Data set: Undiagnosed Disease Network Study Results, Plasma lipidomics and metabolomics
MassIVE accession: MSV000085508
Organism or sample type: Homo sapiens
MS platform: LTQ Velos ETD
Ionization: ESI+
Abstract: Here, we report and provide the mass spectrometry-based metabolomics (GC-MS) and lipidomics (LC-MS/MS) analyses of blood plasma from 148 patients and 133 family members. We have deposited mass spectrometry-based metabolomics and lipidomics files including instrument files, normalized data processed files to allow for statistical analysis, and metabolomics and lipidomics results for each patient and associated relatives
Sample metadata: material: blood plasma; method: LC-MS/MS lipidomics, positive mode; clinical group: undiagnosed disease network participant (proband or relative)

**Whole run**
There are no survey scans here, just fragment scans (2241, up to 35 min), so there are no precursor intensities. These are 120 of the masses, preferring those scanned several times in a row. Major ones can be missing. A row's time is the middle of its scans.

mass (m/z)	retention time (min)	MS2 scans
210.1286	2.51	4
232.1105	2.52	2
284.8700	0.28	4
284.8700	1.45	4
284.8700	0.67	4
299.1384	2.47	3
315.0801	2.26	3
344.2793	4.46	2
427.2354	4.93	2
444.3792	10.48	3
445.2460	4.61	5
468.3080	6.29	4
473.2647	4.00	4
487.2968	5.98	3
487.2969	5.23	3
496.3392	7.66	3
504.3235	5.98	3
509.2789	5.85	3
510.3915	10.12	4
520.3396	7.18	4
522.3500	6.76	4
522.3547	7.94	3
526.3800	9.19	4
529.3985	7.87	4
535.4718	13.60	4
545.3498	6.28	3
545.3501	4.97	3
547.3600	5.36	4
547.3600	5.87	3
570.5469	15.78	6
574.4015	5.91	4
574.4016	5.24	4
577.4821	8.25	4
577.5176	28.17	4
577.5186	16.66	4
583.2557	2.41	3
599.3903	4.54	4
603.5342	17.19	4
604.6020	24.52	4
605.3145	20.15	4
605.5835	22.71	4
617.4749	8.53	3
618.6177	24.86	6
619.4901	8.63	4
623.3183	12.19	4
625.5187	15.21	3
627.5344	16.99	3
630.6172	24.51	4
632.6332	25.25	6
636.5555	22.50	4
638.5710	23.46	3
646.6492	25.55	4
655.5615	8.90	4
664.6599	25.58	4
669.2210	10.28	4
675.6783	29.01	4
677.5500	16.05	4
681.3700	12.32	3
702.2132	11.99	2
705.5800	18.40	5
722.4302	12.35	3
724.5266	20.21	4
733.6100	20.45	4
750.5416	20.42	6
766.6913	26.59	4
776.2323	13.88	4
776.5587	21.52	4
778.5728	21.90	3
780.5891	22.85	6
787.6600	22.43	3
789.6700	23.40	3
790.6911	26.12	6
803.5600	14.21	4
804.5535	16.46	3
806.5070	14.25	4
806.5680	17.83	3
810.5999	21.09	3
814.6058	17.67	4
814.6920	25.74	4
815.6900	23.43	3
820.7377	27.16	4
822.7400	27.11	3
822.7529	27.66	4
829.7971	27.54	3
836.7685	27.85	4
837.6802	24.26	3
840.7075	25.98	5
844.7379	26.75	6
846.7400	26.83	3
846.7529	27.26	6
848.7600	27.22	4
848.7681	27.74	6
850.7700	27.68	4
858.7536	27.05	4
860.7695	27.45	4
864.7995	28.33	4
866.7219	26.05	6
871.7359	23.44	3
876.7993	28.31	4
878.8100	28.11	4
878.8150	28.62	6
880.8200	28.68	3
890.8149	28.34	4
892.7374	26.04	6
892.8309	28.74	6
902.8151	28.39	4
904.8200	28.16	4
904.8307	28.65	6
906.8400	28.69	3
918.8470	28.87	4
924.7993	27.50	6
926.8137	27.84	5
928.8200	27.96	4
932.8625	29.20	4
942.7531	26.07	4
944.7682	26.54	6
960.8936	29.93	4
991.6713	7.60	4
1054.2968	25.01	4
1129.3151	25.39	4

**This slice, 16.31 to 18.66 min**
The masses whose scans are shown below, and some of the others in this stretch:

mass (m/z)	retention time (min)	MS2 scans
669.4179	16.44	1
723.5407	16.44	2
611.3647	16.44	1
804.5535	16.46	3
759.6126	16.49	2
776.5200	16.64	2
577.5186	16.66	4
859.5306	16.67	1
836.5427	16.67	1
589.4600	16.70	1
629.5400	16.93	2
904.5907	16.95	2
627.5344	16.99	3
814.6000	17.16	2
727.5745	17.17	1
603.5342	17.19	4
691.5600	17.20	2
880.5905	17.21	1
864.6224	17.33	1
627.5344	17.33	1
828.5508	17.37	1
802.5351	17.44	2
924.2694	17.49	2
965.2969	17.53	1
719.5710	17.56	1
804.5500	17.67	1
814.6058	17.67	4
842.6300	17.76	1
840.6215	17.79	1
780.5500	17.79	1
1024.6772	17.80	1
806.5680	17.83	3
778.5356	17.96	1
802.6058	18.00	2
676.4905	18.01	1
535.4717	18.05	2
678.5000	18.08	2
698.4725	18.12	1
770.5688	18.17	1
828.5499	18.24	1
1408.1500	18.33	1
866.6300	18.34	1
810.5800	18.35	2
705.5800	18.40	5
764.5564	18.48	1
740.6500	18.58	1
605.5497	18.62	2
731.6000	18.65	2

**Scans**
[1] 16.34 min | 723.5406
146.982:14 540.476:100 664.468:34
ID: Tentatively the lipid SM 34:2;O2 (C39H77N2O6P, [M+Na]+). Estimated probability 0.54.

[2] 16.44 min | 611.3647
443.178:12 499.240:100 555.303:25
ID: Peaks explained: 555.303 C36H44O3P+, 499.240 C32H36O3P+, 443.178 C28H28O3P+. Best ion formula, uncertain: C40H52O3P+. Estimated probability 0.66.
Possible structures for C40H51O3P [M+H]+ (probability): CC(C)(C)c1ccc(OP(Oc2ccc(-c3ccccc3)cc2)Oc2ccc(C(C)(C)C)cc2C(C)(C)C)c(C(C)(C)C)c1 (in silico): 10%; none of these: 90%

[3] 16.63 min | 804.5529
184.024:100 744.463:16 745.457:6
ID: Probably PC 38:7, C46H78NO8P, as [M+H]+. A better scan would help confirm this. Estimated probability 0.79.

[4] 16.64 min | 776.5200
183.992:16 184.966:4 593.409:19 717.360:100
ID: The ion is C42H76NNaO8P+. A better scan would help confirm this. Much of the strong signal is not assigned to this ion.

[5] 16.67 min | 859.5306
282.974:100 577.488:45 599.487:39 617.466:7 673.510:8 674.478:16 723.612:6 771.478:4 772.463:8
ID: Best ion formula, uncertain: C45H80O13P+. A better scan would help confirm this.

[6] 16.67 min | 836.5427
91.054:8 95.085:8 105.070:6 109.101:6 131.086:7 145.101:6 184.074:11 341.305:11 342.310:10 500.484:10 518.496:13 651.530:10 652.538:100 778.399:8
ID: Fragments: 341.305 C21H41O3+, 184.074 C5H15NO4P+. The ion is C46H79NO10P+.

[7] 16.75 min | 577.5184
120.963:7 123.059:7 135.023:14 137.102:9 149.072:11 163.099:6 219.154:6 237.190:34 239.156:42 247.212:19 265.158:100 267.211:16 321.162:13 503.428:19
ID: The ion is C37H69O4+. A better scan would help confirm this.

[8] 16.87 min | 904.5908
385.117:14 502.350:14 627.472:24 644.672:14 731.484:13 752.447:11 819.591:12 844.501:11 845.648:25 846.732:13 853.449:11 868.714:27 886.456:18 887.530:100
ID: Best ion formula, uncertain: C47H87NO13P+. Much of the strong signal is not assigned to this ion.

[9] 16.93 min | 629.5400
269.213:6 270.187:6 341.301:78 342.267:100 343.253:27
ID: Best ion formula, uncertain: C41H71O4+. What was isolated is the M+2 isotope of that ion.

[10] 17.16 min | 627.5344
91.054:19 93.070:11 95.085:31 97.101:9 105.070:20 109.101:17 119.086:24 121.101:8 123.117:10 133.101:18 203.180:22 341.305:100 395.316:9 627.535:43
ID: Fragment formulas: 341.305 C21H41O3+, 203.180 C15H23+, 119.086 C9H11+, 95.085 C7H11+. Best ion formula, uncertain: C41H71O4+.

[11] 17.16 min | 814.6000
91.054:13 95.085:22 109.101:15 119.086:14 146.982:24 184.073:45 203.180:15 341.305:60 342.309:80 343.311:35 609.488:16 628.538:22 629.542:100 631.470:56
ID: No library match. No confident formula. Small ions: 119.086 C9H11+, 109.101 C8H13+, 95.085 C7H11+, 91.054 C7H7+.

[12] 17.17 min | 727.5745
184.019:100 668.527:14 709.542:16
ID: Likely formula C41H79N2O6P ([M+H]+, ion C41H80N2O6P+). A better scan would help confirm this. Estimated probability 0.79.

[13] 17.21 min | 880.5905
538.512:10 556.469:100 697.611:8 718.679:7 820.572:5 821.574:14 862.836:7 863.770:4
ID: Tentatively the lipid PI 36:2 (C45H83O13P, [M+NH4]+). A better scan would help confirm this. Estimated probability 0.68.

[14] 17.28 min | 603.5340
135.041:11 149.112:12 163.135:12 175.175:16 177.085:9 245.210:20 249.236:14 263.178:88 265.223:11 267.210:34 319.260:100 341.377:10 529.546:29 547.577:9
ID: Best ion formula, uncertain: C39H71O4+.

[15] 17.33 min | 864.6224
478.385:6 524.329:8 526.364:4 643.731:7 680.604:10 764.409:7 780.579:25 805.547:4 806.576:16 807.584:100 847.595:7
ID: Best ion formula, uncertain: C46H90NO11S+. A better scan would help confirm this.

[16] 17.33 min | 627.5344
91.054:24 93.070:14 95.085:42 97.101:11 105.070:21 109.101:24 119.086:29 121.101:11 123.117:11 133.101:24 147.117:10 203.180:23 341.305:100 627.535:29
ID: Best ion formula, uncertain: C41H71O4+.

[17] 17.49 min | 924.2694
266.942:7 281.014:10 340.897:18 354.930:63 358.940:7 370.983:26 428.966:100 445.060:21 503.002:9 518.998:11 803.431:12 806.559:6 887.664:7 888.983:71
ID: Reads as siloxane background ion. A better scan would help confirm this. Estimated probability 0.93.

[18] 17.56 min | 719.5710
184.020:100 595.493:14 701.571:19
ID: Best ion formula, uncertain: C39H80N2O7P+. A better scan would help confirm this.

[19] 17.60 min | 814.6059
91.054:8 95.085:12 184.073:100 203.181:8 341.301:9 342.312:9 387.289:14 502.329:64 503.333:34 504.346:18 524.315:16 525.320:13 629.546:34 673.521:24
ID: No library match. No confident formula. Small ions: 95.085 C7H11+, 91.054 C7H7+.

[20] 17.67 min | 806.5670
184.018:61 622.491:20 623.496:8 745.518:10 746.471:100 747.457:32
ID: Best ion formula, uncertain: C46H81NO8P+. Much of the strong signal is not assigned to this ion.

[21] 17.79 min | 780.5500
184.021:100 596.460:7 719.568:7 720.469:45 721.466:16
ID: Best ion formula, uncertain: C44H79NO8P+.

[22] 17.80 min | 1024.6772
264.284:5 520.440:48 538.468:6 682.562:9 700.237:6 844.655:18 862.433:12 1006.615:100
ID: Best ion formula, uncertain: C52H98NO18+. A better scan would help confirm this. Much of the strong signal is not assigned to this ion.

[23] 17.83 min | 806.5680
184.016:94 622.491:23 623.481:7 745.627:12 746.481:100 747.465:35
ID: Best ion formula, uncertain: C46H81NO8P+.

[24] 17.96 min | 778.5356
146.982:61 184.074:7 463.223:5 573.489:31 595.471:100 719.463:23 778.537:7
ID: Best ion formula, uncertain: C42H78NNaO8P+. Estimated probability 0.51.

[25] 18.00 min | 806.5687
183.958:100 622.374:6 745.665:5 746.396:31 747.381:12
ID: Best ion formula, uncertain: C46H81NO8P+. A better scan would help confirm this. Much of the strong signal is not assigned to this ion.

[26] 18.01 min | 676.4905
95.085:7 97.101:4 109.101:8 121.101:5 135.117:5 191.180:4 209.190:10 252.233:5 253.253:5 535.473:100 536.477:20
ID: Lipid: PE 31:1 (C36H70NO8P, [M+H]+). Only the total of carbons and double bonds is known.

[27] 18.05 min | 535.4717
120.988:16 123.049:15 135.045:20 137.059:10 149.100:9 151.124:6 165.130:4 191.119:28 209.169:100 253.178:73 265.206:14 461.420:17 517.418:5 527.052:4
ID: The ion is C34H63O4+. A better scan would help confirm this. Much of the strong signal is not assigned to this ion.

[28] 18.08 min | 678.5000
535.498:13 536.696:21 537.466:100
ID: Best ion formula, uncertain: C44H69ClNO2+. A better scan would help confirm this. Estimated probability 0.70.

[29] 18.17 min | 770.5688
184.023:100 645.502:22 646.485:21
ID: Best ion formula, uncertain: C43H81NO8P+. A better scan would help confirm this.

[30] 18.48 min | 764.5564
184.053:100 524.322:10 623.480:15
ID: Probably PC O-36:6, C44H78NO7P, as [M+H]+. A better scan would help confirm this. Estimated probability 0.75.

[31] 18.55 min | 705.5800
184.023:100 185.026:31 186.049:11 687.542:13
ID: Best ion formula, uncertain: C40H82O7P+. A better scan would help confirm this. Much of the strong signal is not assigned to this ion.

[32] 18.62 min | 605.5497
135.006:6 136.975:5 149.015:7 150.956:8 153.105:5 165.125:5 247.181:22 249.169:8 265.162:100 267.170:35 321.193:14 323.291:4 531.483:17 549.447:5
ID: The ion is C39H73O4+. A better scan would help confirm this. Much of the strong signal is not assigned to this ion.

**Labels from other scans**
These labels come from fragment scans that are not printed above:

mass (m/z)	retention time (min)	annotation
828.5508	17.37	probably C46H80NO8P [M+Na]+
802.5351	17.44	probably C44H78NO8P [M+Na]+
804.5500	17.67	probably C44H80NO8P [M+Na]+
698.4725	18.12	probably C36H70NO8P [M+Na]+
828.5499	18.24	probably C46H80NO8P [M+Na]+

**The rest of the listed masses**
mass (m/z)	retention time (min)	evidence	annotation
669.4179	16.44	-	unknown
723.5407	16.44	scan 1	tentatively SM 34:2;O2, C39H77N2O6P [M+Na]+
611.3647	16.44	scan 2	tentatively C40H52O3P+
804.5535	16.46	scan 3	likely PC 38:7, C46H78NO8P [M+H]+
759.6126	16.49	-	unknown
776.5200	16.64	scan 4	probably C42H76NNaO8P+ (the spectrum may be mixed)
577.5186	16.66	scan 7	probably C37H69O4+
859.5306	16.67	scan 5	tentatively C45H80O13P+
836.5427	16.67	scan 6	probably C46H79NO10P+
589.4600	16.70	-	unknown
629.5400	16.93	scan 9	perhaps an isotope peak of C41H71O4+
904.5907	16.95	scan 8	tentatively C47H87NO13P+ (the spectrum may be mixed)
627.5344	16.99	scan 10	tentatively C41H71O4+
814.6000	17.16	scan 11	unknown
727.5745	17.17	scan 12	probably C41H79N2O6P [M+H]+
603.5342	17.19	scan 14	tentatively C39H71O4+
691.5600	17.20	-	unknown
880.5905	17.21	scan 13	tentatively PI 36:2, C45H83O13P [M+NH4]+
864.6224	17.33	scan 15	tentatively C46H90NO11S+
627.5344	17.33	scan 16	tentatively C41H71O4+
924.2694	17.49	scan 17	probably a siloxane background ion
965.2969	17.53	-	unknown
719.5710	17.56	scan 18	tentatively C39H80N2O7P+
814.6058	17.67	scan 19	unknown
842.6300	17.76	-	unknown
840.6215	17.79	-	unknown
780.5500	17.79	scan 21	tentatively C44H79NO8P+
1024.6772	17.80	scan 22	tentatively C52H98NO18+ (the spectrum may be mixed)
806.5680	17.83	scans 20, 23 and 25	tentatively C46H81NO8P+ (the spectrum may be mixed)
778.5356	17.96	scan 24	tentatively C42H78NNaO8P+
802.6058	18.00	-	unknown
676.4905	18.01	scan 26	PE 31:1, C36H70NO8P [M+H]+
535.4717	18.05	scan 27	probably C34H63O4+ (the spectrum may be mixed)
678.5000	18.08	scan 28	tentatively C44H69ClNO2+
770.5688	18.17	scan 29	tentatively C43H81NO8P+
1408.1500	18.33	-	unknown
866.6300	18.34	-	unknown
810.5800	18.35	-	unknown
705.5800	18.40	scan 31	tentatively C40H82O7P+ (the spectrum may be mixed)
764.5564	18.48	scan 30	likely PC O-36:6, C44H78NO7P [M+H]+
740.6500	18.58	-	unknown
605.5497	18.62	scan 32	probably C39H73O4+ (the spectrum may be mixed)
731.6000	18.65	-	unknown